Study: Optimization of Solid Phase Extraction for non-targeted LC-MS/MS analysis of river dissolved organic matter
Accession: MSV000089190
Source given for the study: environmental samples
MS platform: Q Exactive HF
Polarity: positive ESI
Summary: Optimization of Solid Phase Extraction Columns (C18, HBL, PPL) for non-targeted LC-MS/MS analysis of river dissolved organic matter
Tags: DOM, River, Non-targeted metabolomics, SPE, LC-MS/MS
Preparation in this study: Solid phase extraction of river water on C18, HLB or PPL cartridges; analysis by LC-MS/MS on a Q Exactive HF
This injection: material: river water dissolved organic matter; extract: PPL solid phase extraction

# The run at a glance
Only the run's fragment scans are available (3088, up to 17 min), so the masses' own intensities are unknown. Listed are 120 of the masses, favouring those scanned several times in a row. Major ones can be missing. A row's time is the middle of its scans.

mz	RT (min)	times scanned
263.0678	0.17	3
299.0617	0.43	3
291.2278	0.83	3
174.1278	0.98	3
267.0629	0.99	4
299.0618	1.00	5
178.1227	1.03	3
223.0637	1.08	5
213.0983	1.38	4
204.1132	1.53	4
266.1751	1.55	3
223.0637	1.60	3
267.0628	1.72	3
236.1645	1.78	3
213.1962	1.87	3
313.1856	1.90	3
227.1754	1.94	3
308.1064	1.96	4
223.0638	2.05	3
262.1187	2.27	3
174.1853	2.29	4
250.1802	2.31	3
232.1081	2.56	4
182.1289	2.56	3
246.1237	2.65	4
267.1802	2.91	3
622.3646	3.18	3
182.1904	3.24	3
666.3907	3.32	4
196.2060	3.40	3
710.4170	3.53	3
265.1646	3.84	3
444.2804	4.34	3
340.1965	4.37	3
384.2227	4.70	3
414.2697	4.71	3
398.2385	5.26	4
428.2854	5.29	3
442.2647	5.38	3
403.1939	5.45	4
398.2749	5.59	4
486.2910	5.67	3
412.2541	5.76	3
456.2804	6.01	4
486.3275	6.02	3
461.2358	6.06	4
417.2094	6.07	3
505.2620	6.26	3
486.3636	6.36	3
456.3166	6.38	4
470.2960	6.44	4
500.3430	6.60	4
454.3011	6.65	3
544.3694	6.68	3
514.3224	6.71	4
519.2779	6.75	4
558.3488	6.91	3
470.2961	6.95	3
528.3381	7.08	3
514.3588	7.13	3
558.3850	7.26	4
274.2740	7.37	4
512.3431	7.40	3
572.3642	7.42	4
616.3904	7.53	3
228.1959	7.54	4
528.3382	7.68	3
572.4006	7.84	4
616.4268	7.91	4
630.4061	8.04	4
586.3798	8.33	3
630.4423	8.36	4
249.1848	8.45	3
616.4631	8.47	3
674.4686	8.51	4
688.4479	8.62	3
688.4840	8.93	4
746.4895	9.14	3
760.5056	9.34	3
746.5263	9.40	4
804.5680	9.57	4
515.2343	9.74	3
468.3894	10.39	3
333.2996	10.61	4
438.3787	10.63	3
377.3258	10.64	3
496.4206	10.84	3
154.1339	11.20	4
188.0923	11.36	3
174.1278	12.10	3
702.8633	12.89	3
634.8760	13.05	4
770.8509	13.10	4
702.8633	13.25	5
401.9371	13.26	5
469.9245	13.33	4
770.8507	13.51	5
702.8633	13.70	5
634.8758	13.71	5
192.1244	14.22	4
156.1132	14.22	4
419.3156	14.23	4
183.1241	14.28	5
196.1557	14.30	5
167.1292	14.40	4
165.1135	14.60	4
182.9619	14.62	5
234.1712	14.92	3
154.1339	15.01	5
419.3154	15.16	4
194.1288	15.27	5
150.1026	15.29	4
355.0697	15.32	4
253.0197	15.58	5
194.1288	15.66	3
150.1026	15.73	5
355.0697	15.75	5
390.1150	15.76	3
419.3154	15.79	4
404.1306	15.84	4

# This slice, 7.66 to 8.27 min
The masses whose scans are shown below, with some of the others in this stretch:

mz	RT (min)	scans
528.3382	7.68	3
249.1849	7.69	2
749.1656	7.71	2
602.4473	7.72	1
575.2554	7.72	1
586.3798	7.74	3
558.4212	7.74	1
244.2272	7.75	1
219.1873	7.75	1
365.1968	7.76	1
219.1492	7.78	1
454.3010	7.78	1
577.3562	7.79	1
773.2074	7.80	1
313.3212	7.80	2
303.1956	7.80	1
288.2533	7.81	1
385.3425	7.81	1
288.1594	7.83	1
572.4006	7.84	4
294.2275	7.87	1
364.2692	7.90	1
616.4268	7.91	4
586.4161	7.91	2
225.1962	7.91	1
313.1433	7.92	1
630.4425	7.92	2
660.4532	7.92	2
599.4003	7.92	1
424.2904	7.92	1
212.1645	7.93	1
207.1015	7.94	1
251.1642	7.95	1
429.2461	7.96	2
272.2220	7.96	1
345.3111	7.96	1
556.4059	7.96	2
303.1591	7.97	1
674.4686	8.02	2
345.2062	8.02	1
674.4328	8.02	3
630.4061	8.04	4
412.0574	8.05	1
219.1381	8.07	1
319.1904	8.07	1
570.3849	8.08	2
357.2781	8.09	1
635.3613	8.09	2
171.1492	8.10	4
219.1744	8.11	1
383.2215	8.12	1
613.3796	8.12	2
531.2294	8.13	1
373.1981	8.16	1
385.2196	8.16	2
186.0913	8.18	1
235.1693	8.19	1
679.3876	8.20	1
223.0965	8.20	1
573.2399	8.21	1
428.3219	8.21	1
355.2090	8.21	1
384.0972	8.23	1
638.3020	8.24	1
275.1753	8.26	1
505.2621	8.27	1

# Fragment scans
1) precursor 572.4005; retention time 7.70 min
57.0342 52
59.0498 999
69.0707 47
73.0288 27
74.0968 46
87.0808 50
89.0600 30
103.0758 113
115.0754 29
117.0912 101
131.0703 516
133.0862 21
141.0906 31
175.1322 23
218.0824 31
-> C27H58NO11+; most likely C27H54O11 as [M+NH4]+. No structure assigned.
Fragment ions: m/z 131.0703 C6H11O3+; m/z 117.0912 C6H13O2+; m/z 103.0758 C5H11O2+; m/z 87.0808 C5H11O+; m/z 69.0707 C5H9+; m/z 59.0498 C3H7O+; m/z 57.0342 C3H5O+
Candidates for C27H54O11 [M+NH4]+, with the chance of each: CC(O)COC(C)COC(C)COC(C)COC(C)COC(C)COC(C)COC(C)COC(C)C(=O)O (in silico) 10%; CC(O)COC(C)COC(C)COC(C)C(=O)OC(C)COC(C)COC(C)COC(C)COC(C)CO 8%; CC(O)COC(C)COC(C)COC(C)COC(C)COC(C)COC(C)COC(C)COCCC(=O)O 7%; other 75%

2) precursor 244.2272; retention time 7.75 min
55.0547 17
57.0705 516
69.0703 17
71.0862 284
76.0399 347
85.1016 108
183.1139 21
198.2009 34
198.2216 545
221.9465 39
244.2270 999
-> C14H29NO2, [M+H]+, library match (level 2). SMILES CCCCCCCCCCCCNCC(=O)O Chain, branch and double-bond positions are not determined.
Fragment ions: m/z 244.2270 C14H30NO2+ precursor; m/z 198.2216 C13H28N+ (loss of CH2O2); m/z 85.1016 C6H13+; m/z 76.0399 C2H6NO2+; m/z 71.0862 C5H11+; m/z 57.0705 C4H9+

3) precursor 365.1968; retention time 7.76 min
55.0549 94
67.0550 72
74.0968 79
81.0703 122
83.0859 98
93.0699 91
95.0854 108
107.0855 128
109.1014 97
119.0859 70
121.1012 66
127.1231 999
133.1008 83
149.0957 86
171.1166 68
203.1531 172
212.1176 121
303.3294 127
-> Small ions: 171.1166 C13H15+, 127.1231 C7H15N2+, 121.1012 C9H13+, 119.0859 C9H11+, 109.1014 C8H13+, 107.0855 C8H11+, 95.0854 C7H11+, 93.0699 C7H9+, 83.0859 C6H11+, 81.0703 C6H9+, 74.0968 C4H12N+. No confident formula. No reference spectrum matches.

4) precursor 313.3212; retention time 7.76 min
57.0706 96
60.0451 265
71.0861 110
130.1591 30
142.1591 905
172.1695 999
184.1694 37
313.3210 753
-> C19H41N2O+; most likely C19H40N2O as [M+H]+. No structure assigned. Class: Carboxylic acids and derivatives.
Fragment ions: m/z 313.3210 C19H41N2O+ precursor; m/z 172.1695 C10H22NO+; m/z 142.1591 C9H20N+; m/z 71.0861 C5H11+; m/z 60.0451 C2H6NO+; m/z 57.0706 C4H9+
Candidates for C19H40N2O [M+H]+, with the chance of each: CCCCCCCCNCCC(=O)NCCCCCCCC (in silico) 10%; other 90%

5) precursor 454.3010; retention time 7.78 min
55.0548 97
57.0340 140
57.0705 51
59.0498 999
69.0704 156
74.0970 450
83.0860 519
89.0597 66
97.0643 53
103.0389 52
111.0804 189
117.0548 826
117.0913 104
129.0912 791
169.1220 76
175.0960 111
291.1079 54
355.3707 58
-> The ion is C21H44NO9+.
Fragment ions: m/z 175.0960 C8H15O4+; m/z 169.1220 C10H17O2+; m/z 129.0912 C7H13O2+; m/z 117.0913 C6H13O2+; m/z 117.0548 C5H9O3+; m/z 111.0804 C7H11O+; m/z 103.0389 C4H7O3+; m/z 97.0643 C6H9O+; m/z 89.0597 C4H9O2+; m/z 83.0860 C6H11+; m/z 69.0704 C5H9+; m/z 59.0498 C3H7O+; m/z 57.0705 C4H9+; m/z 57.0340 C3H5O+; m/z 55.0548 C4H7+

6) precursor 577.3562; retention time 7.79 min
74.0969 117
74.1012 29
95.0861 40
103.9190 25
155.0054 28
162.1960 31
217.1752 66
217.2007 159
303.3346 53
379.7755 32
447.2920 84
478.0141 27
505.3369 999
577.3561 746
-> Elutes with scan 1, and together they fit one molecule, C27H54O11, as [M+NH4]+ there and [M+Na]+ here. That would make the ion C27H54NaO11+.
Fragment ions: m/z 577.3561 C27H54NaO11+ precursor; m/z 95.0861 C7H11+

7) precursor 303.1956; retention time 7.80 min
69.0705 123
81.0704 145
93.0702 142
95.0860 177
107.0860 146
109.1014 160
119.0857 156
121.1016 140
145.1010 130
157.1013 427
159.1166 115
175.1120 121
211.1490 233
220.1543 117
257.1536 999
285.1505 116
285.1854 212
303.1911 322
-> The ion is C19H27O3+.
Fragment ions: m/z 285.1854 C19H25O2+ (loss of H2O); m/z 257.1536 C17H21O2+ (loss of C2H6O); m/z 211.1490 C16H19+ (loss of C3H8O3); m/z 175.1120 C12H15O+; m/z 159.1166 C12H15+; m/z 157.1013 C12H13+; m/z 145.1010 C11H13+; m/z 121.1016 C9H13+; m/z 119.0857 C9H11+; m/z 109.1014 C8H13+; m/z 107.0860 C8H11+; m/z 95.0860 C7H11+; m/z 93.0702 C7H9+; m/z 81.0704 C6H9+; m/z 69.0705 C5H9+

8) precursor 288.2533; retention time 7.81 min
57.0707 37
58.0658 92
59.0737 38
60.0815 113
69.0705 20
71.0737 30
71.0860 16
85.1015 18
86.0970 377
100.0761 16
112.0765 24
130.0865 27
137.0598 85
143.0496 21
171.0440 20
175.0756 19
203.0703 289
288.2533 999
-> The ion is C16H34NO3+.
Fragment ions: m/z 288.2533 C16H34NO3+ precursor; m/z 130.0865 C6H12NO2+; m/z 112.0765 C6H10NO+; m/z 100.0761 C5H10NO+; m/z 86.0970 C5H12N+; m/z 85.1015 C6H13+; m/z 71.0860 C5H11+; m/z 69.0705 C5H9+; m/z 60.0815 C3H10N+; m/z 58.0658 C3H8N+; m/z 57.0707 C4H9+

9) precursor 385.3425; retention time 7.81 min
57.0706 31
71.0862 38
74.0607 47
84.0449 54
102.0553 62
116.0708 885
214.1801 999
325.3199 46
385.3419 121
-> C22H45N2O3+; most likely C22H44N2O3 as [M+H]+. No structure assigned.
Fragment ions: m/z 385.3419 C22H45N2O3+ precursor; m/z 214.1801 C12H24NO2+; m/z 116.0708 C5H10NO2+; m/z 102.0553 C4H8NO2+; m/z 84.0449 C4H6NO+; m/z 74.0607 C3H8NO+

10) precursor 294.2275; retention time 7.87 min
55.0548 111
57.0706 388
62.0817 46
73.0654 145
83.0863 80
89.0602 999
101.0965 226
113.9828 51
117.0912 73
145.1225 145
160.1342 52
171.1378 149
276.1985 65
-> The ion is C14H32NO5+.
Fragment ions: m/z 160.1342 C8H18NO2+; m/z 145.1225 C8H17O2+; m/z 117.0912 C6H13O2+; m/z 101.0965 C6H13O+; m/z 89.0602 C4H9O2+; m/z 83.0863 C6H11+; m/z 73.0654 C4H9O+; m/z 57.0706 C4H9+; m/z 55.0548 C4H7+
Candidates, with the chance of each: 1-[2-[2-[2-(2-ethenoxyethoxy)ethoxy]ethoxy]ethoxy]butane, C=COCCOCCOCCOCCOCCCC as [M+NH4]+ 48%; 2-[2-[2-[2-(2-butoxyethoxy)ethoxy]ethoxy]ethoxy]ethanamine, CCCCOCCOCCOCCOCCOCCN as [M+H]+ 6%; other 46%

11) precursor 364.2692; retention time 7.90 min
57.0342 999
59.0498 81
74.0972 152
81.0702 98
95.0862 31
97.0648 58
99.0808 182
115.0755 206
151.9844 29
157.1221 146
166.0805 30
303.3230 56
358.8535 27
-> C18H38NO6+; most likely C18H34O6 as [M+NH4]+. No structure assigned.
Fragment ions: m/z 157.1221 C9H17O2+; m/z 115.0755 C6H11O2+; m/z 99.0808 C6H11O+; m/z 97.0648 C6H9O+; m/z 81.0702 C6H9+; m/z 59.0498 C3H7O+; m/z 57.0342 C3H5O+

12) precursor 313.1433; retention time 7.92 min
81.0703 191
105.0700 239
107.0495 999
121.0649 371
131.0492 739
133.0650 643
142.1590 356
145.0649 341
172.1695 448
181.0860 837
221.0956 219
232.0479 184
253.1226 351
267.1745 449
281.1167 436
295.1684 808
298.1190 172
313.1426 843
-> The ion is C19H21O4+.
Fragment ions: m/z 313.1426 C19H21O4+ precursor; m/z 281.1167 C18H17O3+ (loss of CH4O); m/z 253.1226 C17H17O2+ (loss of C2H4O2); m/z 221.0956 C16H13O+ (loss of C3H8O3); m/z 181.0860 C10H13O3+; m/z 145.0649 C10H9O+; m/z 133.0650 C9H9O+; m/z 131.0492 C9H7O+; m/z 121.0649 C8H9O+; m/z 107.0495 C7H7O+; m/z 105.0700 C8H9+; m/z 81.0703 C6H9+

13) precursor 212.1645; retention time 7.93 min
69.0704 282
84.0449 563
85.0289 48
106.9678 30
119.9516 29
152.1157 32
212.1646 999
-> The ion is C12H22NO2+.
Fragment ions: m/z 212.1646 C12H22NO2+ precursor; m/z 85.0289 C4H5O2+; m/z 84.0449 C4H6NO+; m/z 69.0704 C5H9+

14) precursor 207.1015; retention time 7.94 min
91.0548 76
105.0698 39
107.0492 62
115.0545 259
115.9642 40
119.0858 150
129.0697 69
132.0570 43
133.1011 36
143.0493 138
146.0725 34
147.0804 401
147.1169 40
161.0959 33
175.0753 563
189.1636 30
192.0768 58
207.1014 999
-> Level 3: related to the [M+H-H2O]+ ion of Sinapyl alcohol, COc1cc(C=CCO)cc(OC)c1O, with +CH2 (+14.0157 Da). (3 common, 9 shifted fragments) That gives C12H15O3+. Treat the relationship as a lead only.
Fragment ions: m/z 207.1014 C12H15O3+ precursor; m/z 175.0753 C11H11O2+ (loss of CH4O); m/z 147.0804 C10H11O+ (loss of C2H4O2); m/z 143.0493 C10H7O+; m/z 129.0697 C10H9+ (loss of C2H6O3); m/z 119.0858 C9H11+ (loss of C3H4O3); m/z 115.0545 C9H7+ (loss of C3H8O3); m/z 105.0698 C8H9+; m/z 91.0548 C7H7+

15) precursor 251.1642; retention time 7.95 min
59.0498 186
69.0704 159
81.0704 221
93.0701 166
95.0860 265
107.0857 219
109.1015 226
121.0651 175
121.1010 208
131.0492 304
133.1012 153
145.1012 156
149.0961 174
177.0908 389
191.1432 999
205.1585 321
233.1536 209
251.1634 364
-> C15H23O3+; most likely C15H22O3 as [M+H]+. No structure assigned.
Fragment ions: m/z 251.1634 C15H23O3+ precursor; m/z 233.1536 C15H21O2+ (loss of H2O); m/z 205.1585 C14H21O+ (loss of CH2O2); m/z 191.1432 C13H19O+ (loss of C2H4O2); m/z 177.0908 C11H13O2+ (loss of C4H10O); m/z 149.0961 C10H13O+; m/z 145.1012 C11H13+; m/z 133.1012 C10H13+; m/z 131.0492 C9H7O+; m/z 121.1010 C9H13+; m/z 121.0651 C8H9O+; m/z 109.1015 C8H13+; m/z 107.0857 C8H11+; m/z 95.0860 C7H11+; m/z 93.0701 C7H9+; m/z 81.0704 C6H9+; m/z 69.0704 C5H9+; m/z 59.0498 C3H7O+

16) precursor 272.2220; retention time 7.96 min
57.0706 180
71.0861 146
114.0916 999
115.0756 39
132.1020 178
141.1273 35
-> C15H30NO3+; most likely C15H29NO3 as [M+H]+. No structure assigned.
Fragment ions: m/z 132.1020 C6H14NO2+; m/z 114.0916 C6H12NO+; m/z 71.0861 C5H11+; m/z 57.0706 C4H9+
Candidates for C15H29NO3 [M+H]+, with the chance of each: 6-(7-methyloctanoylamino)hexanoic acid, CC(C)CCCCCC(=O)NCCCCCC(=O)O 10%; other 90%

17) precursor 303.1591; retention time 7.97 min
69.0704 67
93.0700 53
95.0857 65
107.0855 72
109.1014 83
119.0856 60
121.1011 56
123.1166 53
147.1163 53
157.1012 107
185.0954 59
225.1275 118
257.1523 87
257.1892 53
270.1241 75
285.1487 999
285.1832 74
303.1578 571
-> The ion is C18H23O4+.
Fragment ions: m/z 303.1578 C18H23O4+ precursor; m/z 285.1487 C18H21O3+ (loss of H2O); m/z 225.1275 C16H17O+ (loss of C2H6O3); m/z 185.0954 C13H13O+; m/z 157.1012 C12H13+; m/z 147.1163 C11H15+; m/z 123.1166 C9H15+; m/z 121.1011 C9H13+; m/z 119.0856 C9H11+; m/z 109.1014 C8H13+; m/z 107.0855 C8H11+; m/z 95.0857 C7H11+; m/z 93.0700 C7H9+; m/z 69.0704 C5H9+

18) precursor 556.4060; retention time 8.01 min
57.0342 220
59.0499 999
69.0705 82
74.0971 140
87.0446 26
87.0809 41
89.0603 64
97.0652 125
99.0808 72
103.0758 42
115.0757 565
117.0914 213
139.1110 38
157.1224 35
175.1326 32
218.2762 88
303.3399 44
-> C27H58NO10+; most likely C27H54O10 as [M+NH4]+. No structure assigned. Class: Organooxygen compounds.
Fragment ions: m/z 117.0914 C6H13O2+; m/z 115.0757 C6H11O2+; m/z 103.0758 C5H11O2+; m/z 99.0808 C6H11O+; m/z 97.0652 C6H9O+; m/z 89.0603 C4H9O2+; m/z 87.0809 C5H11O+; m/z 69.0705 C5H9+; m/z 59.0499 C3H7O+; m/z 57.0342 C3H5O+
Candidates for C27H54O10 [M+NH4]+, with the chance of each: CC(O)COC(C)COC(C)COC(C)COC(C)COC(C)COC(C)COC(C)COCC1CO1 (in silico) 11%; CC(CO)OCC(C)OCC(C)OCC(C)OCC(C)OCC(C)OCC(C)OCC(C)OCC1CO1 (in silico) 3%; other 86%

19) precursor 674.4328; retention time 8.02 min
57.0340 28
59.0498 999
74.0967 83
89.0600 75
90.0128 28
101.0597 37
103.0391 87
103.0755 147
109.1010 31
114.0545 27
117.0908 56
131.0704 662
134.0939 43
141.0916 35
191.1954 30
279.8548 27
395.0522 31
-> C31H64NO14+; most likely C31H60O14 as [M+NH4]+. No structure assigned.
Fragment ions: m/z 131.0704 C6H11O3+; m/z 117.0908 C6H13O2+; m/z 103.0755 C5H11O2+; m/z 103.0391 C4H7O3+; m/z 89.0600 C4H9O2+; m/z 59.0498 C3H7O+
Candidates, with the chance of each: CC(C)(C)OC(=O)CCOCCOCCOCCOCCOCCOCCOCCOCCOCCOCC(=O)OC(C)(C)C as [M+NH4]+ 9%; COCCOCCOCCOCCOCCOCCOCCOCCOCCOCCOCCOCCN(C)C(=O)OC(C)(C)C as [M+H]+ 4%; other 87%

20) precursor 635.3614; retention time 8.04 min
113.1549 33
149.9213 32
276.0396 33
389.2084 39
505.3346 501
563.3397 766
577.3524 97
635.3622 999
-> Tentative composition C29H56NaO13+.
Fragment ions: m/z 635.3622 C29H56NaO13+ precursor; m/z 563.3397 C26H52NaO11+ (loss of C3H4O2); m/z 505.3346 C24H50NaO9+
Candidates for C29H56O13 [M+Na]+, with the chance of each: CCCCCCCC(=O)OCCOCCOCCOCCOCCOCCOCCOCCOCCOCCC(=O)O 40%; CCCCC(CC)C(=O)OCCOCCOCCOCCOCCOCCOCCOCCOCCOCCC(=O)O 10%; CCCCCCCCC(=O)OCCOCCOCCOCCOCCOCCOCCOCCOCCOCC(=O)O 7%; C=CC(=O)OCCOCCOCCOCCOCCOCCOCCOCCOCCOCCOCCOCCCC 3%; other 40%

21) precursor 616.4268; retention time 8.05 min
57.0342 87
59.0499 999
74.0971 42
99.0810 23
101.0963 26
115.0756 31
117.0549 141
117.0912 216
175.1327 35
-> C29H62NO12+; most likely C29H58O12 as [M+NH4]+. No structure assigned.
Fragment ions: m/z 117.0912 C6H13O2+; m/z 117.0549 C5H9O3+; m/z 59.0499 C3H7O+; m/z 57.0342 C3H5O+
Candidates for C29H58O12 [M+NH4]+, with the chance of each: CC(O)COC(C)COC(C)COC(C)COC(C)COC(C)COC(C)COC(C)COC(C)COCC(=O)O (in silico) 14%; CC(CO)OCC(C)OCC(C)OCC(C)OCC(C)OCC(C)OCC(C)OCC(C)OCC(C)OCC(=O)O (in silico) 4%; other 82%

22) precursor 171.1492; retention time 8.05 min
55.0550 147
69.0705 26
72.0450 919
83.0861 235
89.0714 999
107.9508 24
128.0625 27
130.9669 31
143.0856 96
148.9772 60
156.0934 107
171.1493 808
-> C9H19N2O+; most likely C9H18N2O as [M+H]+. No structure assigned.
Fragment ions: m/z 171.1493 C9H19N2O+ precursor; m/z 89.0714 C3H9N2O+ (loss of C6H10); m/z 83.0861 C6H11+ (loss of C3H8N2O); m/z 72.0450 C3H6NO+ (loss of C6H13N); m/z 55.0550 C4H7+
Candidates for C9H18N2O [M+H]+, with the chance of each: 3-Cyclohexyl-1,1-dimethylurea, CN(C)C(=O)NC1CCCCC1 23%; other 77%

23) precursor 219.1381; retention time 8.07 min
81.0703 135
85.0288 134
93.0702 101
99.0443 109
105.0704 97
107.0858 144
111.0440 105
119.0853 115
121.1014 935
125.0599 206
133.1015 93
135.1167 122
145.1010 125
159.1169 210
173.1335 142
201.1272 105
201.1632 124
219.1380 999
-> The ion is C14H19O2+.
Fragment ions: m/z 219.1380 C14H19O2+ precursor; m/z 201.1272 C14H17O+ (loss of H2O); m/z 173.1335 C13H17+ (loss of CH2O2); m/z 159.1169 C12H15+ (loss of C2H4O2); m/z 145.1010 C11H13+ (loss of C3H6O2); m/z 135.1167 C10H15+ (loss of C4H4O2); m/z 133.1015 C10H13+ (loss of C4H6O2); m/z 125.0599 C7H9O2+ (loss of C7H10); m/z 121.1014 C9H13+ (loss of C5H6O2); m/z 119.0853 C9H11+; m/z 111.0440 C6H7O2+; m/z 107.0858 C8H11+; m/z 105.0704 C8H9+; m/z 99.0443 C5H7O2+; m/z 93.0702 C7H9+; m/z 85.0288 C4H5O2+; m/z 81.0703 C6H9+

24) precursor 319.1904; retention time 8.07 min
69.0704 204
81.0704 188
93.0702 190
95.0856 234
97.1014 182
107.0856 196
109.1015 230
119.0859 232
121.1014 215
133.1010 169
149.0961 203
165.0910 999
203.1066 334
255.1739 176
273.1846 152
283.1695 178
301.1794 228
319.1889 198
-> C19H27O4+; most likely C19H26O4 as [M+H]+. No structure assigned.
Fragment ions: m/z 319.1889 C19H27O4+ precursor; m/z 301.1794 C19H25O3+ (loss of H2O); m/z 283.1695 C19H23O2+ (loss of 2 H2O); m/z 273.1846 C18H25O2+ (loss of CH2O2); m/z 255.1739 C18H23O+ (loss of CH2O2 + H2O); m/z 203.1066 C13H15O2+; m/z 165.0910 C10H13O2+; m/z 149.0961 C10H13O+; m/z 133.1010 C10H13+; m/z 121.1014 C9H13+; m/z 119.0859 C9H11+; m/z 109.1015 C8H13+; m/z 107.0856 C8H11+; m/z 97.1014 C7H13+; m/z 95.0856 C7H11+; m/z 93.0702 C7H9+; m/z 81.0704 C6H9+; m/z 69.0704 C5H9+
Candidates for C19H26O4 [M+H]+, with the chance of each: Cc1c(C)c2c(c(C)c1O)C=CC(C)(CCCC(C)C(=O)O)O2 (in silico) 12%; other 88%

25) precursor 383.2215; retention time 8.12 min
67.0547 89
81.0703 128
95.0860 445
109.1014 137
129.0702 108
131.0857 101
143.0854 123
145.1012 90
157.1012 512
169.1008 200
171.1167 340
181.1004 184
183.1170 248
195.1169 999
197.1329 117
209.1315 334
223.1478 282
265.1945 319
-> The ion is C24H31O4+.
Fragment ions: m/z 223.1478 C17H19+; m/z 197.1329 C15H17+; m/z 195.1169 C15H15+; m/z 183.1170 C14H15+; m/z 171.1167 C13H15+; m/z 169.1008 C13H13+; m/z 157.1012 C12H13+; m/z 145.1012 C11H13+; m/z 143.0854 C11H11+; m/z 131.0857 C10H11+; m/z 129.0702 C10H9+; m/z 109.1014 C8H13+; m/z 95.0860 C7H11+; m/z 81.0703 C6H9+; m/z 67.0547 C5H7+

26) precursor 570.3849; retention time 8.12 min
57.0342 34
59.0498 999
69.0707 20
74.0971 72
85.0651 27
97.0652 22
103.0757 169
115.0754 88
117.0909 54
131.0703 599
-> Tentative composition C27H56NO11+.
Fragment ions: m/z 131.0703 C6H11O3+; m/z 117.0909 C6H13O2+; m/z 115.0754 C6H11O2+; m/z 103.0757 C5H11O2+; m/z 59.0498 C3H7O+

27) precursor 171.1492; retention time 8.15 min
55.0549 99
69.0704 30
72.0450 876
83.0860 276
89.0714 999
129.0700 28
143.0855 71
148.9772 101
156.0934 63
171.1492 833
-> C9H19N2O+; most likely C9H18N2O as [M+H]+. No structure assigned.
Fragment ions: m/z 171.1492 C9H19N2O+ precursor; m/z 89.0714 C3H9N2O+ (loss of C6H10); m/z 83.0860 C6H11+ (loss of C3H8N2O); m/z 72.0450 C3H6NO+ (loss of C6H13N); m/z 55.0549 C4H7+
Candidates for C9H18N2O [M+H]+, with the chance of each: 3-Cyclohexyl-1,1-dimethylurea, CN(C)C(=O)NC1CCCCC1 24%; other 76%

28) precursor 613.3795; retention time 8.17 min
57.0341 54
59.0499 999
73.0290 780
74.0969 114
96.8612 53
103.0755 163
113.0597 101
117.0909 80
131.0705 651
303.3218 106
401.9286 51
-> Tentative composition C29H57O13+.
Fragment ions: m/z 131.0705 C6H11O3+; m/z 117.0909 C6H13O2+; m/z 113.0597 C6H9O2+; m/z 103.0755 C5H11O2+; m/z 73.0290 C3H5O2+; m/z 59.0499 C3H7O+; m/z 57.0341 C3H5O+

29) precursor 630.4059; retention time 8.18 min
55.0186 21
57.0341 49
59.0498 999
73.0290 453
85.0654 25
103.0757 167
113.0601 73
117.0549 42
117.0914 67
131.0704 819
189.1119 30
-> C29H60NO13+; most likely C29H56O13 as [M+NH4]+. No structure assigned.
Fragment ions: m/z 131.0704 C6H11O3+; m/z 117.0914 C6H13O2+; m/z 117.0549 C5H9O3+; m/z 113.0601 C6H9O2+; m/z 103.0757 C5H11O2+; m/z 73.0290 C3H5O2+; m/z 59.0498 C3H7O+; m/z 57.0341 C3H5O+

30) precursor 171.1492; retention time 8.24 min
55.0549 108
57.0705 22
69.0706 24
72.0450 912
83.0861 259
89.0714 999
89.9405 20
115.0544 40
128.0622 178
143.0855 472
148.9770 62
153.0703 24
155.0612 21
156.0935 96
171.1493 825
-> [M+H]+ of C9H18N2O; best candidate, uncertain: 3-Cyclohexyl-1,1-dimethylurea, CN(C)C(=O)NC1CCCCC1.
Fragment ions: m/z 171.1493 C9H19N2O+ precursor; m/z 89.0714 C3H9N2O+ (loss of C6H10); m/z 83.0861 C6H11+ (loss of C3H8N2O); m/z 72.0450 C3H6NO+ (loss of C6H13N); m/z 55.0549 C4H7+
Candidates for C9H18N2O [M+H]+, with the chance of each: 3-Cyclohexyl-1,1-dimethylurea, CN(C)C(=O)NC1CCCCC1 54%; other 46%

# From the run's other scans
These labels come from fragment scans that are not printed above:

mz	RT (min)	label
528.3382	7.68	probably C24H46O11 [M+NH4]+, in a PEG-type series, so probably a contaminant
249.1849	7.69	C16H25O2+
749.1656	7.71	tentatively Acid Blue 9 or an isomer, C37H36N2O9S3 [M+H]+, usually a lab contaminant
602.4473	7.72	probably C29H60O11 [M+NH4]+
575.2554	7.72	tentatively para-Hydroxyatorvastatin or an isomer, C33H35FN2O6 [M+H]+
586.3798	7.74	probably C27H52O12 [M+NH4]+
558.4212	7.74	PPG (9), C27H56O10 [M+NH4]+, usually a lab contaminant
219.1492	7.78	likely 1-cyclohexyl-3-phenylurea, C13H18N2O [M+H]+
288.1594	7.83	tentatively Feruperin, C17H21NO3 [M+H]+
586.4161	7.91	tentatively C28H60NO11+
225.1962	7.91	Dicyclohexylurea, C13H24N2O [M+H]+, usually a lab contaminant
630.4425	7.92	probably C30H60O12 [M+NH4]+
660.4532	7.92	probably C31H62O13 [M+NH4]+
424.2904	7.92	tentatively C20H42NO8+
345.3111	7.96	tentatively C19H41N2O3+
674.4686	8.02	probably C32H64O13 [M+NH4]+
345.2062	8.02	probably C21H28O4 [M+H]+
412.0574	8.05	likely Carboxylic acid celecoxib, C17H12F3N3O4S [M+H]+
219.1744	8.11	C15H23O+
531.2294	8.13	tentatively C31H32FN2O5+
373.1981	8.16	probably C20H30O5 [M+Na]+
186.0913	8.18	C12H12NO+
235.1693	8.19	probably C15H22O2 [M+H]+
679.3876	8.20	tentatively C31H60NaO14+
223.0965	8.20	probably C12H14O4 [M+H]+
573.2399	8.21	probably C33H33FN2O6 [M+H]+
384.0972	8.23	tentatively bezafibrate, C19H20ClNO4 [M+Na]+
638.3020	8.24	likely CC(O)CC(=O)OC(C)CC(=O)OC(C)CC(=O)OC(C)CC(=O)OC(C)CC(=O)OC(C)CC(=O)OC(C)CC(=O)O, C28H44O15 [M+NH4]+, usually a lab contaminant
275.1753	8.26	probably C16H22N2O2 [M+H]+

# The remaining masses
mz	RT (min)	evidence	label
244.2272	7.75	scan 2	putatively CCCCCCCCCCCCNCC(=O)O or an isomer, C14H29NO2 [M+H]+, usually a lab contaminant
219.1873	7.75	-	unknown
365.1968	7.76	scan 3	unknown
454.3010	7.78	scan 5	C21H44NO9+
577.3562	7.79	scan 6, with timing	probably [M+Na]+ of the molecule that gives 572.4006 (C27H54O11)
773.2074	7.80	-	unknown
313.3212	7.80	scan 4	probably C19H40N2O [M+H]+
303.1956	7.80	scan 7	C19H27O3+
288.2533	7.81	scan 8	C16H34NO3+
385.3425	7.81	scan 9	probably C22H44N2O3 [M+H]+
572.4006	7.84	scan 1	probably C27H54O11 [M+NH4]+
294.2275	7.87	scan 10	C14H32NO5+
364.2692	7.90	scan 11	probably C18H34O6 [M+NH4]+
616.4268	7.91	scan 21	probably C29H58O12 [M+NH4]+
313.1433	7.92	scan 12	C19H21O4+
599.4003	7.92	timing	probably [M+H]+ of the molecule that gives 616.4268 (C29H58O12)
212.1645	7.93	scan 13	C12H22NO2+
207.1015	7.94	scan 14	C12H15O3+
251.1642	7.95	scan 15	probably C15H22O3 [M+H]+
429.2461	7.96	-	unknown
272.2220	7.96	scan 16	probably C15H29NO3 [M+H]+
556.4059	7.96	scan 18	probably C27H54O10 [M+NH4]+
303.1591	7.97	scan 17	C18H23O4+
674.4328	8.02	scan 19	probably C31H60O14 [M+NH4]+
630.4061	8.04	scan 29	probably C29H56O13 [M+NH4]+
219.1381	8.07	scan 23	C14H19O2+
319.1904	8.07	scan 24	probably C19H26O4 [M+H]+
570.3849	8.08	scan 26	tentatively C27H56NO11+
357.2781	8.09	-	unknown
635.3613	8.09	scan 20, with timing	probably [M+Na]+ of the molecule that gives 630.4061 (C29H56O13)
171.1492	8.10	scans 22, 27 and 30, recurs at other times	tentatively 3-Cyclohexyl-1,1-dimethylurea, C9H18N2O [M+H]+ (perhaps background, or a peak's tail)
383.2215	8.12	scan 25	C24H31O4+
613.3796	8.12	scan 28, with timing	probably [M+H]+ of the molecule that gives 630.4061 (C29H56O13)
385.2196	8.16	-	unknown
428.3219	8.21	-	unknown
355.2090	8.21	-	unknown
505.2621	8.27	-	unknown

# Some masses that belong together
- At 7.84 min, 2 masses probably come from one molecule, C27H54O11: 572.4006 [M+NH4]+ and 577.3562 [M+Na]+.
- At 7.91 min, 2 masses probably come from one molecule, C29H58O12: 616.4268 [M+NH4]+ and 599.4003 [M+H]+.
- At 8.04 min, 3 masses probably come from one molecule, C29H56O13: 630.4061 [M+NH4]+, 613.3796 [M+H]+ and 635.3613 [M+Na]+.